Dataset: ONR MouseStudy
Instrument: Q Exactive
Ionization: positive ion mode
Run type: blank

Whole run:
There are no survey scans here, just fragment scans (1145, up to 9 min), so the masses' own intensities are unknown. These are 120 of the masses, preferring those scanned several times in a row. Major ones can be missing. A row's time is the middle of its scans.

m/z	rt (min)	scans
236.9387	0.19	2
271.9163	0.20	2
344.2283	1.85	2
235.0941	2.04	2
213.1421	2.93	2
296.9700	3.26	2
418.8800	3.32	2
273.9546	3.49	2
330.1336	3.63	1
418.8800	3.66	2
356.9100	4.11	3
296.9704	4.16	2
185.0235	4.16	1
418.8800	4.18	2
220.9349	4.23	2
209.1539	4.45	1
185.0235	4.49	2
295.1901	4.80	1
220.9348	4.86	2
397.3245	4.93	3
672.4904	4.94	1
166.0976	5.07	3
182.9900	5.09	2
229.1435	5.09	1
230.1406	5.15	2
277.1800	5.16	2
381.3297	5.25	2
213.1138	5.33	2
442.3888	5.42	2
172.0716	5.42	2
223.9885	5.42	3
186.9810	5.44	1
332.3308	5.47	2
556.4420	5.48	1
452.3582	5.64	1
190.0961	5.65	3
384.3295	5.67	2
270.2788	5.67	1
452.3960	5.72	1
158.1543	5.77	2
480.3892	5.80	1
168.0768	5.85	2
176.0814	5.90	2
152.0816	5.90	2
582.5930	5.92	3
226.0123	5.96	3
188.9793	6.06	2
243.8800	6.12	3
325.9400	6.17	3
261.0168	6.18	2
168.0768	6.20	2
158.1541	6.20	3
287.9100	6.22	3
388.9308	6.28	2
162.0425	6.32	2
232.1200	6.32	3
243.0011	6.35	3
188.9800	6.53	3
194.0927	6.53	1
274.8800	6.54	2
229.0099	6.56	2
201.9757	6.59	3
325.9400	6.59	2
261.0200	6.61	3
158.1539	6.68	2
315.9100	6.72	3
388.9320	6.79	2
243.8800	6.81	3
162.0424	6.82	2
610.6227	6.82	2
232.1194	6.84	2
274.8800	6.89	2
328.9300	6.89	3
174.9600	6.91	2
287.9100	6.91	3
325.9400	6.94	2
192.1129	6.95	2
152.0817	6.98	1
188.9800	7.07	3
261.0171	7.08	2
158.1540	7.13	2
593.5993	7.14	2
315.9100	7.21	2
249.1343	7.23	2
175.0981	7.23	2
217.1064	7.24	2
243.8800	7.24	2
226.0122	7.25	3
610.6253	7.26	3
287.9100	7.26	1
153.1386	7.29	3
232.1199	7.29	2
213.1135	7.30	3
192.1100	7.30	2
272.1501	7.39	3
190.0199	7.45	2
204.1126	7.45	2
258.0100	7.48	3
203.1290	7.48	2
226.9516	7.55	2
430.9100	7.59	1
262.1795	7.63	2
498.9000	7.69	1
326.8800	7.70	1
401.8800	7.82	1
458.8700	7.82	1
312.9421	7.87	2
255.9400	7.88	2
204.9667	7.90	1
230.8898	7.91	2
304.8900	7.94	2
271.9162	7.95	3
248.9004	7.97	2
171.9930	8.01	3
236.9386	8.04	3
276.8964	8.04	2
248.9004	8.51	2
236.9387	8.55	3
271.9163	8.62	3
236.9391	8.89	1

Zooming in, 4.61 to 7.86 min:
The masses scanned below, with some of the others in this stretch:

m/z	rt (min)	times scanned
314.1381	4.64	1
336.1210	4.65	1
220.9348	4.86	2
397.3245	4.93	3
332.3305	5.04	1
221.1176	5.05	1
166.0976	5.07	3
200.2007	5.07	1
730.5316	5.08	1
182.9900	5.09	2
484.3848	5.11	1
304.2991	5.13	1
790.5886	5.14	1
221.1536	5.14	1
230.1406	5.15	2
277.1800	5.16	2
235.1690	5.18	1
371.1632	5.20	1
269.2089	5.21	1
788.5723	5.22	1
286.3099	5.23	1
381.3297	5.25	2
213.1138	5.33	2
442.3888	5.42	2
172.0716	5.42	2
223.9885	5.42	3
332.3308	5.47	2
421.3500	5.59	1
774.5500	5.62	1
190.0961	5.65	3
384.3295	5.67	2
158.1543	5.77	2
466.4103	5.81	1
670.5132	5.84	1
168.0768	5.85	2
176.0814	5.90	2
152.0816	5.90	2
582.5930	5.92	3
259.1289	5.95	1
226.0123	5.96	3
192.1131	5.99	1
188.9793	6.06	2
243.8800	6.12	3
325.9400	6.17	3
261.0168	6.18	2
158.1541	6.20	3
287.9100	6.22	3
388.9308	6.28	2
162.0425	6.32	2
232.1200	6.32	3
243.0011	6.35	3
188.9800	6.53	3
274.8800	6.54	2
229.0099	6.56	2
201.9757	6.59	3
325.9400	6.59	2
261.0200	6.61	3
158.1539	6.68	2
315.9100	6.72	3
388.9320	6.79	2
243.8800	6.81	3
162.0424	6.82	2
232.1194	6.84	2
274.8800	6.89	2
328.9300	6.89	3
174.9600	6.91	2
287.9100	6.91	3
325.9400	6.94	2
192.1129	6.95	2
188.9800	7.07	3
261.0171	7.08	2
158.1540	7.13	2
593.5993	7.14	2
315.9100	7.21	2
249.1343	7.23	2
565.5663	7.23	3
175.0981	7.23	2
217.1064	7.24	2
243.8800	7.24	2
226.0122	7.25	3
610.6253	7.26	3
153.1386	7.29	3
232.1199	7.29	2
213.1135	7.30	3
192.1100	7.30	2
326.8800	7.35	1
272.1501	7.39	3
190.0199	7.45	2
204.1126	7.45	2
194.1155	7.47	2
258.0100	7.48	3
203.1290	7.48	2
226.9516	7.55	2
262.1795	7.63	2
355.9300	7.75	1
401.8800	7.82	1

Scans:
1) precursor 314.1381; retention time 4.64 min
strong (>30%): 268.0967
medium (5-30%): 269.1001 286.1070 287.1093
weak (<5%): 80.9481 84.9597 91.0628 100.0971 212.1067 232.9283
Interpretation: [M+H]+ of C18H19NO4: Coumarin 314, CCOC(=O)c1cc2cc3c4c(c2oc1=O)CCCN4CCC3. Estimated probability 0.93. Class: Coumarins and derivatives.
Peak formulas, by exact mass: 268.0967 = C16H14NO3+ (C2H6O lost) | 286.1070 = C16H16NO4+ (C2H4 lost)
Candidates for C18H19NO4 [M+H]+, with the chance of each: Coumarin 314, CCOC(=O)c1cc2cc3c4c(c2oc1=O)CCCN4CCC3 93% | other 7%

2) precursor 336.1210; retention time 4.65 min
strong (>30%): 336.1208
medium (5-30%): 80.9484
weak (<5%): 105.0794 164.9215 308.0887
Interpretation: Elutes with scan 1, and the two masses fit one molecule, C18H19NO4, as [M+H]+ there and [M+Na]+ here. So this ion is probably C18H19NNaO4+.

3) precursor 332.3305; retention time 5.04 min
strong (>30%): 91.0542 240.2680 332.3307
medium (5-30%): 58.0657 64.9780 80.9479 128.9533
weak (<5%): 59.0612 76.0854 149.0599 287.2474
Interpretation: [M]+ of C23H42N; probably Benzyl-dimethyl-tetradecylammonium, CCCCCCCCCCCCCC[N+](C)(C)Cc1ccccc1 or a near isomer. Estimated probability 0.90. Class: Benzene and substituted derivatives. A better scan would help confirm this.
Peak formulas, by exact mass: 58.0657 = C3H8N+ | 91.0542 = C7H7+ | 240.2680 = C16H34N+ (C7H8 lost) | 332.3307 = C23H42N+ precursor

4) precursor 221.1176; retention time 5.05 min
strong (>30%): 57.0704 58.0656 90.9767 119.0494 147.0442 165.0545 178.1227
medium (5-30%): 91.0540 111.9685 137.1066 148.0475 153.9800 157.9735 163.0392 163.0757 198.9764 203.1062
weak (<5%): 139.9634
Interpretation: Likely formula C13H16O3 ([M+H]+, ion C13H17O3+). Estimated probability 0.89. Class: Cinnamic acids and derivatives.
Peak formulas, by exact mass: 57.0704 = C4H9+ | 91.0540 = C7H7+ | 119.0494 = C8H7O+ | 147.0442 = C9H7O2+ (C4H10O lost) | 163.0392 = C9H7O3+ (C4H10 lost) | 163.0757 = C10H11O2+ (C3H6O lost) | 165.0545 = C9H9O3+ (C4H8 lost) | 203.1062 = C13H15O2+ (H2O lost)
Candidates for C13H16O3 [M+H]+, with the chance of each: 3-(4-butoxyphenyl)prop-2-enoic acid, CCCCOc1ccc(C=CC(=O)O)cc1 9% | 3-[4-(2-methylpropoxy)phenyl]prop-2-enoic acid, CC(C)COc1ccc(C=CC(=O)O)cc1 7% | 3-(3-tert-butyl-4-hydroxyphenyl)prop-2-enoic acid, CC(C)(C)c1cc(C=CC(=O)O)ccc1O 3% | other 81%

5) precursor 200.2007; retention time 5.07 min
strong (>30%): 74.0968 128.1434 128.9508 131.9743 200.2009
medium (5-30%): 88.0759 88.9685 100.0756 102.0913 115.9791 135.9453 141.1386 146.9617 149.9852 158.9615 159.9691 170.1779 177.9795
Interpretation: Likely formula C12H25NO ([M+H]+, ion C12H26NO+).

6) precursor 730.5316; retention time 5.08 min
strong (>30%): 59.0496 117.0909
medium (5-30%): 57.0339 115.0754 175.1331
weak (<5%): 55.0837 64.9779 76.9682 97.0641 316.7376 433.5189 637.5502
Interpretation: Tentative composition C36H76NO13+. Estimated probability 0.67.
Peak formulas, by exact mass: 57.0339 = C3H5O+ | 59.0496 = C3H7O+ | 115.0754 = C6H11O2+ | 117.0909 = C6H13O2+ | 175.1331 = C9H19O3+
Candidates for C36H72O13 [M+NH4]+, with the chance of each: CC(O)COC(C)COC(C)COC(C)COC(C)COC(C)COC(C)COC(C)COC(C)COC(C)COC(C)COCC1CO1 (in silico) 12% | other 88%

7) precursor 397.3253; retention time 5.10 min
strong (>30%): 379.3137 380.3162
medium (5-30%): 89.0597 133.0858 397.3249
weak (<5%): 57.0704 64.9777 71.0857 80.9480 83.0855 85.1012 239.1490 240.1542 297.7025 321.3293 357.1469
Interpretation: Precursor loses H2O to 379.3137.

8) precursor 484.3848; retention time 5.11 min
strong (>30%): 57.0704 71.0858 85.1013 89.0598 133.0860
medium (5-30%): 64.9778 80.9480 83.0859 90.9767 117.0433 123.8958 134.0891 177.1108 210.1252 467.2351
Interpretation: [M+NH4]+ of C24H50O8; a weak lead is CCCCCCCCCCOCCOCCOCCOCCOCCOCCOCCO or something close to it. Estimated probability 0.69. Class: Organooxygen compounds.
Peak formulas, by exact mass: 57.0704 = C4H9+ | 71.0858 = C5H11+ | 83.0859 = C6H11+ | 85.1013 = C6H13+ | 89.0598 = C4H9O2+ | 133.0860 = C6H13O3+

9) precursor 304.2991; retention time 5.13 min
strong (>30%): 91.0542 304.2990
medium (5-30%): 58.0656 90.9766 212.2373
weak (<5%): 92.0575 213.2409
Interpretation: [M]+ of C21H38N; probably Benzododecinium, CCCCCCCCCCCC[N+](C)(C)Cc1ccccc1 or a near isomer. Estimated probability 0.81. Class: Benzene and substituted derivatives.
Peak formulas, by exact mass: 58.0656 = C3H8N+ | 91.0542 = C7H7+ | 212.2373 = C14H30N+ (C7H8 lost) | 304.2990 = C21H38N+ precursor

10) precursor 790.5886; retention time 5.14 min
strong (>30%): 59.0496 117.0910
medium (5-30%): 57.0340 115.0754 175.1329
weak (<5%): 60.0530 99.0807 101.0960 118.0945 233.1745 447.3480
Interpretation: [M+NH4]+ of C39H80O14, probably CC(O)COC(C)COC(C)COC(C)COC(C)COC(C)COC(C)COC(C)COC(C)COC(C)COC(C)COC(C)COC(C)CO. Estimated probability 0.77. Class: Organooxygen compounds.
Peak formulas, by exact mass: 57.0340 = C3H5O+ | 59.0496 = C3H7O+ | 115.0754 = C6H11O2+ | 117.0910 = C6H13O2+ | 175.1329 = C9H19O3+
Candidates for C39H80O14 [M+NH4]+, with the chance of each: CC(O)COC(C)COC(C)COC(C)COC(C)COC(C)COC(C)COC(C)COC(C)COC(C)COC(C)COC(C)COC(C)CO 77% | other 23%

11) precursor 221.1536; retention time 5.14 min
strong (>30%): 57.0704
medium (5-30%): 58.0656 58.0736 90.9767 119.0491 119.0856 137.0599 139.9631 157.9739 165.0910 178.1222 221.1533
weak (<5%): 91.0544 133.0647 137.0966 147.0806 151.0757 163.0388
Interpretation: [M+H]+ of C14H20O2, probably 2,6-Di-tert-butyl-1,4-benzoquinone, CC(C)(C)C1=CC(=O)C=C(C(C)(C)C)C1=O. Estimated probability 0.82.
Peak formulas, by exact mass: 57.0704 = C4H9+ from *C(C)(C)C | 119.0491 = C8H7O+ | 119.0856 = C9H11+ | 137.0599 = C8H9O2+ (C6H12 lost) | 137.0966 = C9H13O+ (C5H8O lost) | 165.0910 = C10H13O2+ from *C1=CC(=O)C=C(C(C)(C)C)C1=O | 221.1533 = C14H21O2+ precursor
Candidates for C14H20O2 [M+H]+, with the chance of each: 2,6-Di-tert-butyl-1,4-benzoquinone, CC(C)(C)C1=CC(=O)C=C(C(C)(C)C)C1=O 82% | CC(C)(C)C1=CC(=O)C(C(C)(C)C)=CC1=O 7% | other 11%

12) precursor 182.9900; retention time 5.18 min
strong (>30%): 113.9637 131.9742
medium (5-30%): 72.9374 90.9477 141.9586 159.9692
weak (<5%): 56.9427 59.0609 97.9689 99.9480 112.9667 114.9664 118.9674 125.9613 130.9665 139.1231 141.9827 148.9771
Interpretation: Likely inorganic or metal-containing ion. Estimated probability 0.80.

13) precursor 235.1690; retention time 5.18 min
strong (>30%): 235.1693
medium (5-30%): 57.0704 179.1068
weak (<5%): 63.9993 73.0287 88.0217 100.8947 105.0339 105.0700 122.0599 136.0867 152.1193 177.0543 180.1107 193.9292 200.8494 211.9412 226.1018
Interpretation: [M+H]+ of C15H22O2; a weak lead is 3,5-Ditert-butyl-4-hydroxybenzaldehyde, CC(C)(C)c1cc(C=O)cc(C(C)(C)C)c1O or something close to it. Estimated probability 0.55.
Peak formulas, by exact mass: 57.0704 = C4H9+ | 73.0287 = C3H5O2+ | 105.0339 = C7H5O+ | 105.0700 = C8H9+ | 179.1068 = C11H15O2+ (C4H8 lost) | 235.1693 = C15H23O2+ precursor
Candidates for C15H22O2 [M+H]+, with the chance of each: 3,5-Ditert-butyl-4-hydroxybenzaldehyde, CC(C)(C)c1cc(C=O)cc(C(C)(C)C)c1O 38% | 3,5-Di-tert-butylsalicylaldehyde, CC(C)(C)c1cc(C=O)c(O)c(C(C)(C)C)c1 19% | 3,5-Di-tert-butylbenzoic acid, CC(C)(C)c1cc(C(=O)O)cc(C(C)(C)C)c1 3% | other 40%

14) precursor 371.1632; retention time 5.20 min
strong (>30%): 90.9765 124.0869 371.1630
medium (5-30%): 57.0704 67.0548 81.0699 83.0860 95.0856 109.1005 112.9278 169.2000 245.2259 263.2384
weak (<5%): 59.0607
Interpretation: Likely metal adduct ion. A better scan would help confirm this. Estimated probability 0.82.

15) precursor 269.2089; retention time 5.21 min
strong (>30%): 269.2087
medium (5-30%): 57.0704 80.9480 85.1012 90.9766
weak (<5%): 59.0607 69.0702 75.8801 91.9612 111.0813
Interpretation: Not annotated.

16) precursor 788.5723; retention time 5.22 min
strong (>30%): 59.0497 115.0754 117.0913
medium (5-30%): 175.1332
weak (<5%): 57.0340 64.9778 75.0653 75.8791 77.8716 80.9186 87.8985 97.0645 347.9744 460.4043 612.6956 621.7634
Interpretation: Tentative composition C39H82NO14+. Estimated probability 0.66.
Peak formulas, by exact mass: 59.0497 = C3H7O+ | 115.0754 = C6H11O2+ | 117.0913 = C6H13O2+ | 175.1332 = C9H19O3+

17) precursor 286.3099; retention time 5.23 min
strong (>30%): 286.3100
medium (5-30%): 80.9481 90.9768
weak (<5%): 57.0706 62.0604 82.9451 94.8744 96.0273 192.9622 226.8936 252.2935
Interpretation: No confident match or formula.

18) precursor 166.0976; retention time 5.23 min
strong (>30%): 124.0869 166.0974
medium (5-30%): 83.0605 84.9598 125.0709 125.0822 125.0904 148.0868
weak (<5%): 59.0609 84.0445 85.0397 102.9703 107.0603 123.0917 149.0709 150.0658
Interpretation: Likely formula C8H11N3O ([M+H]+, ion C8H12N3O+). Estimated probability 0.88.
Peak formulas, by exact mass: 83.0605 = C4H7N2+ (C4H5NO lost) | 124.0869 = C6H10N3+ (C2H2O lost) | 125.0709 = C6H9N2O+ (C2H3N lost) | 148.0868 = C8H10N3+ (H2O lost) | 166.0974 = C8H12N3O+ precursor
Candidates for C8H11N3O [M+H]+, with the chance of each: N-(2,5-dimethylpyrimidin-4-yl)acetamide, CC(=O)Nc1nc(C)ncc1C (in silico) 9% | CC(=O)Nc1cnc(C)nc1C (in silico) 4% | CC(=O)Nc1nc(C)cnc1C (in silico) 4% | other 83%

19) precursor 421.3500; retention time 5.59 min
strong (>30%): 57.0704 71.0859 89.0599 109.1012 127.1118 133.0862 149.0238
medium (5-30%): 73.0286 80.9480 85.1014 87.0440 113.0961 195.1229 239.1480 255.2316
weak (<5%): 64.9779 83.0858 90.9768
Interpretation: Tentative composition C23H49O6+. This ion alone may not settle the call. Estimated probability 0.67.
Peak formulas, by exact mass: 57.0704 = C4H9+ | 71.0859 = C5H11+ | 73.0286 = C3H5O2+ | 83.0858 = C6H11+ | 85.1014 = C6H13+ | 87.0440 = C4H7O2+ | 109.1012 = C8H13+ | 113.0961 = C7H13O+ | 127.1118 = C8H15O+ | 195.1229 = C8H19O5+ | 239.1480 = C10H23O6+

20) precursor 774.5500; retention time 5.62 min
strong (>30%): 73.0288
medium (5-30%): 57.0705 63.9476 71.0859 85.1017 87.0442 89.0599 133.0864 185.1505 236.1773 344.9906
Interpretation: Tentative composition C38H80NO14+. Estimated probability 0.54.
Peak formulas, by exact mass: 57.0705 = C4H9+ | 71.0859 = C5H11+ | 73.0288 = C3H5O2+ | 85.1017 = C6H13+ | 87.0442 = C4H7O2+ | 89.0599 = C4H9O2+ | 133.0864 = C6H13O3+
Candidates for C38H76O14 [M+NH4]+, with the chance of each: CCCCCCCCCCCCCOCCOCCOCCOCCOCCOCCOCCOCCOCCOCCOCCOCCOC=O (in silico) 8% | CCCCCCCCCCCCCOCCOCCOCCOCCOCCOCCOCCOCCOCCOCCOCCOCCC(=O)O 4% | other 88%

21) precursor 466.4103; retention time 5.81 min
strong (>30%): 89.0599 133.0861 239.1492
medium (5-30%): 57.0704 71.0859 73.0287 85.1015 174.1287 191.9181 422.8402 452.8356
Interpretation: [M+NH4]+ of C25H52O6; a weak lead is CCCCCCCCCCCCCCCOCCOCCOCCOCCOCCO or something close to it. Estimated probability 0.57. Class: Organooxygen compounds.
Peak formulas, by exact mass: 57.0704 = C4H9+ | 71.0859 = C5H11+ | 73.0287 = C3H5O2+ | 85.1015 = C6H13+ | 174.1287 = C12H16N+ | 239.1492 = C10H23O6+

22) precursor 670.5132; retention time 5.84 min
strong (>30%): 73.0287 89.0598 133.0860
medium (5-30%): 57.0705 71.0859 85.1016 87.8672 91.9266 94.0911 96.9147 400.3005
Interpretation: Likely formula C34H68O11 ([M+NH4]+, ion C34H72NO11+). Estimated probability 0.75.
Peak formulas, by exact mass: 57.0705 = C4H9+ | 71.0859 = C5H11+ | 73.0287 = C3H5O2+ | 85.1016 = C6H13+ | 89.0598 = C4H9O2+ | 133.0860 = C6H13O3+

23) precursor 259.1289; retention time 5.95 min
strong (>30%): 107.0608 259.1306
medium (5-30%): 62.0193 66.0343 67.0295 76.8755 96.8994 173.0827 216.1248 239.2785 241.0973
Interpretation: Tentative composition C12H15N6O+. Estimated probability 0.78.
Peak formulas, by exact mass: 66.0343 = C4H4N+ | 67.0295 = C3H3N2+ | 107.0608 = C6H7N2+ | 173.0827 = C9H9N4+ (C3H6N2O lost) | 216.1248 = C11H14N5+ (HNCO lost) | 259.1306 = C12H15N6O+ precursor

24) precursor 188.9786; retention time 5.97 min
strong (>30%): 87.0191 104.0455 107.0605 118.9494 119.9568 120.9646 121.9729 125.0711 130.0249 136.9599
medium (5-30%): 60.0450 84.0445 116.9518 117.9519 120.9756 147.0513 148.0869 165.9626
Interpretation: Likely inorganic or metal-containing ion. Estimated probability 0.80.

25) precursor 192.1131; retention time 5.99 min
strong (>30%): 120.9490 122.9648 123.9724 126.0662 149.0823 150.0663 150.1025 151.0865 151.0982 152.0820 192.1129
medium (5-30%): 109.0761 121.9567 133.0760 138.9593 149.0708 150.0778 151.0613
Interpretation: Tentative composition C10H14N3O+. The call may need more than this one scan. Estimated probability 0.82.
Peak formulas, by exact mass: 109.0761 = C6H9N2+ (C4H5NO lost) | 126.0662 = C5H8N3O+ (C5H6 lost) | 133.0760 = C8H9N2+ (C2H5NO lost) | 149.0708 = C8H9N2O+ (C2H5N lost) | 150.0663 = C7H8N3O+ (C3H6 lost) | 150.1025 = C8H12N3+ (C2H2O lost) | 151.0865 = C8H11N2O+ (C2H3N lost) | 152.0820 = C7H10N3O+ (C3H4 lost) | 192.1129 = C10H14N3O+ precursor

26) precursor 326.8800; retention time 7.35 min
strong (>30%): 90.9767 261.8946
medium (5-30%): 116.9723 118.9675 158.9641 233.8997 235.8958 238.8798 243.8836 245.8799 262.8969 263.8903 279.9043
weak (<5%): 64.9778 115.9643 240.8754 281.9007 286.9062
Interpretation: Likely inorganic or metal-containing ion. Estimated probability 0.80.

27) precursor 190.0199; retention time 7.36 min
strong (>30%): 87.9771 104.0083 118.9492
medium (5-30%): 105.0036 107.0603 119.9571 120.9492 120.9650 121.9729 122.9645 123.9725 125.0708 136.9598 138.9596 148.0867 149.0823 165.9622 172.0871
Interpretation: No confident match or formula.

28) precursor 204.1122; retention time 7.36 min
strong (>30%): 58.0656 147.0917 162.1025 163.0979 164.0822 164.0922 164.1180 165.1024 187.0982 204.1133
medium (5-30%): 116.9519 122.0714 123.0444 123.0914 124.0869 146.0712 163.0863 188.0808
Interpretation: Likely formula C11H13N3O ([M+H]+, ion C11H14N3O+). Estimated probability 0.82.
Peak formulas, by exact mass: 58.0656 = C3H8N+ | 122.0714 = C6H8N3+ (C5H6O lost) | 123.0914 = C7H11N2+ (C4H3NO lost) | 124.0869 = C6H10N3+ (C5H4O lost) | 146.0712 = C8H8N3+ (C3H6O lost) | 147.0917 = C9H11N2+ (C2H3NO lost) | 162.1025 = C9H12N3+ (C2H2O lost) | 163.0863 = C9H11N2O+ (C2H3N lost) | 164.0822 = C8H10N3O+ (C3H4 lost) | 165.1024 = C9H13N2O+ (C2HN lost) | 188.0808 = C10H10N3O+ (CH4 lost) | 204.1133 = C11H14N3O+ precursor

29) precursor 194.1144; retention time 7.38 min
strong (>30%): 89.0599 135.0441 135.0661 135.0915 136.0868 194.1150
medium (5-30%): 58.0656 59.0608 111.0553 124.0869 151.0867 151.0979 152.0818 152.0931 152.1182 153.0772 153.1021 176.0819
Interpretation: No annotation.

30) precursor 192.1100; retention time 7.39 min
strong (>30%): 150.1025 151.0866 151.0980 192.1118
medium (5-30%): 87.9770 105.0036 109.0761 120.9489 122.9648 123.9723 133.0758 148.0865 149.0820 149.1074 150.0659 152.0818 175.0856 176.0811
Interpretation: No annotation.

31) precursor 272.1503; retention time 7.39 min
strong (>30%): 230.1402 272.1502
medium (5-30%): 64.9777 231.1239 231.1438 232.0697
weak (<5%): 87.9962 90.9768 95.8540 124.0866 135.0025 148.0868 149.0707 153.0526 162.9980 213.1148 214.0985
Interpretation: Precursor loses C2H2O to 230.1402.

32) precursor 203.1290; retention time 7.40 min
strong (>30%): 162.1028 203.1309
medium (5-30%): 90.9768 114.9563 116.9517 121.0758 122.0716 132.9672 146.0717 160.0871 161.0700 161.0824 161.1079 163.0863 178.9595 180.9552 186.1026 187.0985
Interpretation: Tentative composition C11H15N4+. Estimated probability 0.83.
Peak formulas, by exact mass: 121.0758 = C7H9N2+ (C4H6N2 lost) | 122.0716 = C6H8N3+ (C5H7N lost) | 146.0717 = C8H8N3+ (C3H7N lost) | 160.0871 = C9H10N3+ (C2H5N lost) | 161.0824 = C8H9N4+ (C3H6 lost) | 161.1079 = C10H13N2+ (CH2N2 lost) | 162.1028 = C9H12N3+ (C2H3N lost) | 186.1026 = C11H12N3+ (NH3 lost) | 187.0985 = C10H11N4+ (CH4 lost) | 203.1309 = C11H15N4+ precursor

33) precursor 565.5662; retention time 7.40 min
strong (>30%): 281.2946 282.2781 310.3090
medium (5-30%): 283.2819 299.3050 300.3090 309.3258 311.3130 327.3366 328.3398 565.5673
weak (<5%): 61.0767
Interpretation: [M+H]+ of C36H72N2O2; probably N-[2-(hexadecanoylamino)ethyl]octadecanamide, CCCCCCCCCCCCCCCCCC(=O)NCCNC(=O)CCCCCCCCCCCCCCC or a near isomer. Estimated probability 0.73. Class: Fatty Acyls.
Peak formulas, by exact mass: 281.2946 = C18H37N2+ | 282.2781 = C18H36NO+ | 299.3050 = C18H39N2O+ | 309.3258 = C20H41N2+ | 310.3090 = C20H40NO+ | 327.3366 = C20H43N2O+ | 565.5673 = C36H73N2O2+ precursor

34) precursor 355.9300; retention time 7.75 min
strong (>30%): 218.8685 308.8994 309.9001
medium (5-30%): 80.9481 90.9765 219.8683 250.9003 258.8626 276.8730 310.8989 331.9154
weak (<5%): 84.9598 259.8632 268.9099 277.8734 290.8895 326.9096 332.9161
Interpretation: Likely inorganic or metal-containing ion. Estimated probability 0.80.

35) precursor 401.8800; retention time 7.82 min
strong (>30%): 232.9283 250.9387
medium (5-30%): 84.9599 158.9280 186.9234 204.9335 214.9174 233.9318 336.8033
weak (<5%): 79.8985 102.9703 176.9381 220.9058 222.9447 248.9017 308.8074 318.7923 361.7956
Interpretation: Likely inorganic or metal-containing ion. Estimated probability 0.80.

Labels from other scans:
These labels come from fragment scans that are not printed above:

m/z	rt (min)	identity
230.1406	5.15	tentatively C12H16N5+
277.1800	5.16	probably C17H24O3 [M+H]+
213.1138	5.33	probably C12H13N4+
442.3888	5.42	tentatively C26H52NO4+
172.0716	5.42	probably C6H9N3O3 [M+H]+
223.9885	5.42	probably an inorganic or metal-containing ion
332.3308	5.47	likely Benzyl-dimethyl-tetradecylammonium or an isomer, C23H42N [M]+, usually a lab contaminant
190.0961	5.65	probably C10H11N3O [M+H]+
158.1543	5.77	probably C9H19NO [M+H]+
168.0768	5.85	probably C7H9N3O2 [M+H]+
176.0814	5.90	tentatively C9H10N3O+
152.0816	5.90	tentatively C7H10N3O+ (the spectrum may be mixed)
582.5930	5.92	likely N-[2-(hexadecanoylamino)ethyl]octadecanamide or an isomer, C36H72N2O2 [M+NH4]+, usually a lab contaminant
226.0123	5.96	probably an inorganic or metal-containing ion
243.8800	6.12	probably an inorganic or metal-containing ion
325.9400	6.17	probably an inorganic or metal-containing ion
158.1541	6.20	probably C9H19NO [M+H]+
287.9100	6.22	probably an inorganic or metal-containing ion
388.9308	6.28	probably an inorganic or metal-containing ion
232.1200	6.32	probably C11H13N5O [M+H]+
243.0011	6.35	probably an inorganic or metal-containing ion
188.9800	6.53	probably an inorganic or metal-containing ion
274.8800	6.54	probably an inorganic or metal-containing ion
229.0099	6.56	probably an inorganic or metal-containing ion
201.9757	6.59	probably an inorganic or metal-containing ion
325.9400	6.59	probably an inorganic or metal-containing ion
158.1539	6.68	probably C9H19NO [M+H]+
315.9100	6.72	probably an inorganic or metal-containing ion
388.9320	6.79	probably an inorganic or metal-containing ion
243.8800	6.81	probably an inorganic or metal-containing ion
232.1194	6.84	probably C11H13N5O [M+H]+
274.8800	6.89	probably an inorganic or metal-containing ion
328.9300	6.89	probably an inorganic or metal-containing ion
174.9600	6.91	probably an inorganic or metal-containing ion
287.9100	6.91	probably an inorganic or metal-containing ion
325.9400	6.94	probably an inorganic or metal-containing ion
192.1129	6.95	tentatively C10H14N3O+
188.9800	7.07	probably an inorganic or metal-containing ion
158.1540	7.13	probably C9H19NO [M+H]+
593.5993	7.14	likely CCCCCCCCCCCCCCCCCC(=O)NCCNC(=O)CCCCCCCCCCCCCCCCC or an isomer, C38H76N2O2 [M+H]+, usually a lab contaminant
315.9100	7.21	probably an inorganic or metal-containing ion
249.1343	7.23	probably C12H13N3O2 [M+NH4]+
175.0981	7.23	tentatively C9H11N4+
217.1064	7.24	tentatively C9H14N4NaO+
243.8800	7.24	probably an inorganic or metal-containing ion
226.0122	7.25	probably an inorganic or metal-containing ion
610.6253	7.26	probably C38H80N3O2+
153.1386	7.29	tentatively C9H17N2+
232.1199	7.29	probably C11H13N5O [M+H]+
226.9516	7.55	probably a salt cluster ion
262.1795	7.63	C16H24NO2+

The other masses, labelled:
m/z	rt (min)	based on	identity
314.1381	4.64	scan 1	Coumarin 314, C18H19NO4 [M+H]+, usually a lab contaminant
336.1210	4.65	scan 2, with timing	probably [M+Na]+ of the molecule that gives 314.1381 (Coumarin 314), usually a lab contaminant
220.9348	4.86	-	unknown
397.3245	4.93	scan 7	unknown
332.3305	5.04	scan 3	likely Benzyl-dimethyl-tetradecylammonium or an isomer, C23H42N [M]+, usually a lab contaminant
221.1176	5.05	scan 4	probably C13H16O3 [M+H]+
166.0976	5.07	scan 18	probably C8H11N3O [M+H]+
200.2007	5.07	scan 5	probably C12H25NO [M+H]+
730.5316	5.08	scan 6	tentatively C36H76NO13+
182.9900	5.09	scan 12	probably an inorganic or metal-containing ion
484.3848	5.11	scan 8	tentatively CCCCCCCCCCOCCOCCOCCOCCOCCOCCOCCO or an isomer, C24H50O8 [M+NH4]+, usually a lab contaminant
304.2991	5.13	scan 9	likely Benzododecinium or an isomer, C21H38N [M]+, usually a lab contaminant
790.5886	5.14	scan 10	likely CC(O)COC(C)COC(C)COC(C)COC(C)COC(C)COC(C)COC(C)COC(C)COC(C)COC(C)COC(C)COC(C)CO, C39H80O14 [M+NH4]+, usually a lab contaminant
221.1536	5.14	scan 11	likely 2,6-Di-tert-butyl-1,4-benzoquinone, C14H20O2 [M+H]+, usually a lab contaminant
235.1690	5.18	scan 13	tentatively 3,5-Ditert-butyl-4-hydroxybenzaldehyde or an isomer, C15H22O2 [M+H]+, usually a lab contaminant
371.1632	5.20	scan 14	probably a metal adduct ion
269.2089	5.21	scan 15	unknown
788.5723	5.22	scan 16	tentatively C39H82NO14+
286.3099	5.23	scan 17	unknown
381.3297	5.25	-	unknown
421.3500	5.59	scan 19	tentatively C23H49O6+
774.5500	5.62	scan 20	tentatively C38H80NO14+
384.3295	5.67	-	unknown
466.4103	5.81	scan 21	tentatively CCCCCCCCCCCCCCCOCCOCCOCCOCCOCCO or an isomer, C25H52O6 [M+NH4]+, usually a lab contaminant
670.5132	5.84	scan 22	probably C34H68O11 [M+NH4]+
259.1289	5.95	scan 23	tentatively C12H15N6O+
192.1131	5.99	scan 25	tentatively C10H14N3O+
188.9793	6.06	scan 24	probably an inorganic or metal-containing ion
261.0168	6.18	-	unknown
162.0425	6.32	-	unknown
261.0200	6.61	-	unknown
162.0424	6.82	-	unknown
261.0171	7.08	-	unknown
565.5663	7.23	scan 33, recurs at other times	likely N-[2-(hexadecanoylamino)ethyl]octadecanamide or an isomer, C36H72N2O2 [M+H]+, usually a lab contaminant (perhaps background, or a peak's tail)
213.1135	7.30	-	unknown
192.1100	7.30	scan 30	unknown
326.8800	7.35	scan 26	probably an inorganic or metal-containing ion
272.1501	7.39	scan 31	unknown
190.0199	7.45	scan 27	unknown
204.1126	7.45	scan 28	probably C11H13N3O [M+H]+
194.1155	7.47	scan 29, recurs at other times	unknown (perhaps background, or a peak's tail)
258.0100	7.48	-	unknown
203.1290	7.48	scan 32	tentatively C11H15N4+
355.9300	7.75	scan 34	probably an inorganic or metal-containing ion
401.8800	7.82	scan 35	probably an inorganic or metal-containing ion

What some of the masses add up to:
- At 4.64 min, 2 masses probably come from one molecule, Coumarin 314 (C18H19NO4), usually a lab contaminant: 314.1381 [M+H]+ and 336.1210 [M+Na]+.